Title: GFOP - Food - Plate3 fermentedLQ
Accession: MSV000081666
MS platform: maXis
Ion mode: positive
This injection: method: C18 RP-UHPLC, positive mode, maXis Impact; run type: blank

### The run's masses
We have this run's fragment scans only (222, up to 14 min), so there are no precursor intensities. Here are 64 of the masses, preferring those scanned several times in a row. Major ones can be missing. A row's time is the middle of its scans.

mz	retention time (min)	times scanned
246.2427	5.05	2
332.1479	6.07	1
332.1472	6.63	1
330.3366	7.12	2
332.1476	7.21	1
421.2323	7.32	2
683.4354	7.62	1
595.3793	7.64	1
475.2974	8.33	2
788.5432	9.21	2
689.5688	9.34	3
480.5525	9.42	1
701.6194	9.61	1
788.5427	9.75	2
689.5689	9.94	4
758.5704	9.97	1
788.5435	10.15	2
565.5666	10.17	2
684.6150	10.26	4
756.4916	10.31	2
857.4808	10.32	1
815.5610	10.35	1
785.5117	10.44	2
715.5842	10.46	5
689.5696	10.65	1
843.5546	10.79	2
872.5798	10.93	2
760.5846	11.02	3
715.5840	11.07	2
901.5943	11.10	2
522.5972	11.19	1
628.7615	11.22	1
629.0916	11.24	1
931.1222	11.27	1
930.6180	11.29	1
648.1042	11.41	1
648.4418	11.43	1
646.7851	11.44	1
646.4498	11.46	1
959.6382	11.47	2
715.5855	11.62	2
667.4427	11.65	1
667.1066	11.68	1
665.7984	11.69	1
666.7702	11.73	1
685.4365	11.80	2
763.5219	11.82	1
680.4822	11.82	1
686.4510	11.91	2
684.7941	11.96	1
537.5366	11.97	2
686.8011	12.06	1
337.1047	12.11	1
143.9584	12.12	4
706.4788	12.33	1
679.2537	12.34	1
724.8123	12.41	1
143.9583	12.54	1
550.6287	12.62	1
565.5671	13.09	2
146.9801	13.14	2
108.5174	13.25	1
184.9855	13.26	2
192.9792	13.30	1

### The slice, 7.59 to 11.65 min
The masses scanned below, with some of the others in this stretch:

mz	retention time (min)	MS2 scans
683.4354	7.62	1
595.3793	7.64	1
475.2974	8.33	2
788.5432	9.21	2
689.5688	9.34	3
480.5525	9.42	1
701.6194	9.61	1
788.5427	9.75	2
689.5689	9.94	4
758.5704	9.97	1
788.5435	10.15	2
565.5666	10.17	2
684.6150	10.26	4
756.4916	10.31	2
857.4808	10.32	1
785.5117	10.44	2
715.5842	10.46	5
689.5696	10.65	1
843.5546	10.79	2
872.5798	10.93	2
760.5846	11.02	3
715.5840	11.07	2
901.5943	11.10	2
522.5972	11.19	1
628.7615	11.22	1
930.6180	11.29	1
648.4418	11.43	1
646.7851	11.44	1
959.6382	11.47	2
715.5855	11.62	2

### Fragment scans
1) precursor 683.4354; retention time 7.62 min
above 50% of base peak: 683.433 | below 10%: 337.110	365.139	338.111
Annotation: Best ion formula, uncertain: C35H64NaO11+. Another ion of the same compound would help confirm this.

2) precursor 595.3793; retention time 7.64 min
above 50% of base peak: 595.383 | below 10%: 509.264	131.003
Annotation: The ion is C31H56NaO9+. Another ion of the same compound would help confirm this.

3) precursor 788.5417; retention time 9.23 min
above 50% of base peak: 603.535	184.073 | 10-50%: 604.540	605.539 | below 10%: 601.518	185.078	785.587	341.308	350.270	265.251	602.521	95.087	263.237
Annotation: Level 3: PS 36:2 | C42H78NO10P | [M+H]+.
Assigned peaks: 95.087: C7H11+; 265.251: C18H33O+; 350.270: C21H36NO3+; 601.518: C39H69O4+; 603.535: C39H71O4+

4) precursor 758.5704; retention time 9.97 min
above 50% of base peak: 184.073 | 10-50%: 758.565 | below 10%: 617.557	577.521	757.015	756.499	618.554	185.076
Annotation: Formula only (level 4): ion C42H81NO8P+; adduct uncertain.
Assigned peaks: 184.073: C5H15NO4P+; 577.521: C37H69O4+; 618.554: C36H77NO4P+; 758.565: C42H81NO8P+ (precursor)

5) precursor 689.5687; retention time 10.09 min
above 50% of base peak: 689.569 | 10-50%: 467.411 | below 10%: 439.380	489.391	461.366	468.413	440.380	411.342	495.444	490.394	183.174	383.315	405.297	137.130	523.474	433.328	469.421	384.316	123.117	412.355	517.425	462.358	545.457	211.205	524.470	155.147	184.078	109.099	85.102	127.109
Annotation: Best ion formula, uncertain: C41H78NaO6+.
Assigned peaks: 85.102: C6H13+; 123.117: C9H15+; 183.174: C12H23O+; 211.205: C14H27O+; 405.297: C23H42NaO4+; 411.342: C23H48NaO4+; 433.328: C25H46NaO4+; 489.391: C29H54NaO4+; 495.444: C31H59O4+; 517.425: C31H58NaO4+; 545.457: C33H62NaO4+; 689.569: C41H78NaO6+ (precursor)

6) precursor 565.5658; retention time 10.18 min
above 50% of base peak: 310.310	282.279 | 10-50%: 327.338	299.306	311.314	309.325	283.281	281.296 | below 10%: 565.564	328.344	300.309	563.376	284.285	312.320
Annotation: Tentatively N-[2-(hexadecanoylamino)ethyl]octadecanamide, CCCCCCCCCCCCCCCCCC(=O)NCCNC(=O)CCCCCCCCCCCCCCC or a related isomer (C36H72N2O2, [M+H]+). Estimated probability 0.52. Likely class: Fatty Acyls.
Possible structures for C36H72N2O2 [M+H]+ (probability): N-[2-(hexadecanoylamino)ethyl]octadecanamide, CCCCCCCCCCCCCCCCCC(=O)NCCNC(=O)CCCCCCCCCCCCCCC, p=0.43; other, p=0.57
Assigned peaks: 281.296: C18H37N2+; 282.279: C18H36NO+; 299.306: C18H39N2O+; 309.325: C20H41N2+; 310.310: C20H40NO+; 327.338: C20H43N2O+; 565.564: C36H73N2O2+ (precursor)

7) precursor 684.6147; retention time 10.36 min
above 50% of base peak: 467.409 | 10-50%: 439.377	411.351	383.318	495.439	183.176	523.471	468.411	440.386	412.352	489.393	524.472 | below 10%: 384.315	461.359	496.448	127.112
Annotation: triacylglycerol; TG 38:0; C41H78O6; [M+NH4]+.
Assigned peaks: 127.112: C8H15O+; 183.176: C12H23O+; 383.318: C23H43O4+; 411.351: C25H47O4+; 439.377: C27H51O4+; 467.409: C29H55O4+; 495.439: C31H59O4+; 523.471: C33H63O4+; 524.472: C32H62NO4+

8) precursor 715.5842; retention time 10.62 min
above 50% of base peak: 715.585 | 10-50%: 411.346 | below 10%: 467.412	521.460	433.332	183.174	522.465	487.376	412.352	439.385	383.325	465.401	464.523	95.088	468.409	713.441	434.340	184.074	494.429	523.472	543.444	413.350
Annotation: C43H80NaO6+; most likely C43H80O6 as [M+Na]+. No structure assigned. Estimated probability 1.00. Likely class: Glycerolipids.
Assigned peaks: 183.174: C12H23O+; 487.376: C29H52NaO4+; 521.460: C33H61O4+; 715.585: C43H80NaO6+ (precursor)

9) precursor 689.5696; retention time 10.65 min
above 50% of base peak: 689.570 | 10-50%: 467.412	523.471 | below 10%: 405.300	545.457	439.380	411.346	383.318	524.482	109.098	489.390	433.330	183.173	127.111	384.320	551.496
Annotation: C41H78NaO6+; most likely C41H78O6 as [M+Na]+. No structure assigned. Estimated probability 1.00. Likely class: Glycerolipids.
Assigned peaks: 127.111: C8H15O+; 383.318: C23H43O4+; 405.300: C23H42NaO4+; 433.330: C25H46NaO4+; 489.390: C29H54NaO4+; 545.457: C33H62NaO4+; 689.570: C41H78NaO6+ (precursor)

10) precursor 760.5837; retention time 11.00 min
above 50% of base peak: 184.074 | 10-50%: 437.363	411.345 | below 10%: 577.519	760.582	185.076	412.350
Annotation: PC 34:1, C42H82NO8P, [M+H]+; phosphatidylcholine by its class-specific fragments. Only the total of carbons and double bonds is known.
Assigned peaks: 184.074: C5H15NO4P+; 411.345: C25H47O4+; 437.363: C27H49O4+; 577.519: C37H69O4+; 760.582: C42H83NO8P+ (precursor)

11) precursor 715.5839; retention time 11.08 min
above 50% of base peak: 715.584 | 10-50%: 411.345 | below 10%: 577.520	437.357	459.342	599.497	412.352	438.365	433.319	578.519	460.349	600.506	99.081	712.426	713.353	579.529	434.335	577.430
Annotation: C43H80NaO6+; most likely C43H80O6 as [M+Na]+. No structure assigned. Estimated probability 0.96. Likely class: Glycerolipids.
Assigned peaks: 99.081: C6H11O+; 437.357: C25H50NaO4+; 459.342: C27H48NaO4+; 579.529: C35H72NaO4+; 599.497: C37H68NaO4+; 715.584: C43H80NaO6+ (precursor)

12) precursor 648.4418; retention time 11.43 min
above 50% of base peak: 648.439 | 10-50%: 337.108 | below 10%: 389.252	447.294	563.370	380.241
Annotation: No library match. Candidate ion formulas, none certain: C35H63NNaO8+ 0.12.

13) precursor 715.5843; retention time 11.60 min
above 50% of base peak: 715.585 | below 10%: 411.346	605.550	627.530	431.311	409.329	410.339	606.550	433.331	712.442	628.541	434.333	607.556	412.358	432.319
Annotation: C43H80NaO6+; most likely C43H80O6 as [M+Na]+. No structure assigned. Estimated probability 0.97. Likely class: Glycerolipids.
Assigned peaks: 431.311: C25H44NaO4+; 627.530: C39H72NaO4+; 715.585: C43H80NaO6+ (precursor)

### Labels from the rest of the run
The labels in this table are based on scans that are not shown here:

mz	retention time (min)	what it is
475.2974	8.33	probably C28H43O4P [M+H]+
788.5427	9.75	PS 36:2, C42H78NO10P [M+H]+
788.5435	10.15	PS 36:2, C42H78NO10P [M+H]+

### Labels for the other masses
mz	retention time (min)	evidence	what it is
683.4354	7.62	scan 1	tentatively C35H64NaO11+
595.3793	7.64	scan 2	probably C31H56NaO9+
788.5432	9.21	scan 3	PS 36:2, C42H78NO10P [M+H]+
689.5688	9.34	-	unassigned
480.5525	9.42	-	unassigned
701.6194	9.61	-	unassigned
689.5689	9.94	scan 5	tentatively C41H78NaO6+
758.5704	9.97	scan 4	C42H81NO8P+
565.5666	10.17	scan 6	tentatively N-[2-(hexadecanoylamino)ethyl]octadecanamide or an isomer, C36H72N2O2 [M+H]+, usually a lab contaminant
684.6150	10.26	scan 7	TG 38:0, C41H78O6 [M+NH4]+
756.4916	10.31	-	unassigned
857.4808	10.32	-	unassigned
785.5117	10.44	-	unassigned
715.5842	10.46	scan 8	probably C43H80O6 [M+Na]+
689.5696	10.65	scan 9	probably C41H78O6 [M+Na]+
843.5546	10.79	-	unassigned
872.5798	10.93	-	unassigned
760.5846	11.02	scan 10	PC 34:1, C42H82NO8P [M+H]+
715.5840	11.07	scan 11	probably C43H80O6 [M+Na]+
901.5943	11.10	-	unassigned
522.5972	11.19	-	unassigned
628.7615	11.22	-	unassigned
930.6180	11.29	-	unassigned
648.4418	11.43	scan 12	unassigned
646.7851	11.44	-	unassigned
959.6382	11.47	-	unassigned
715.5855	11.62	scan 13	probably C43H80O6 [M+Na]+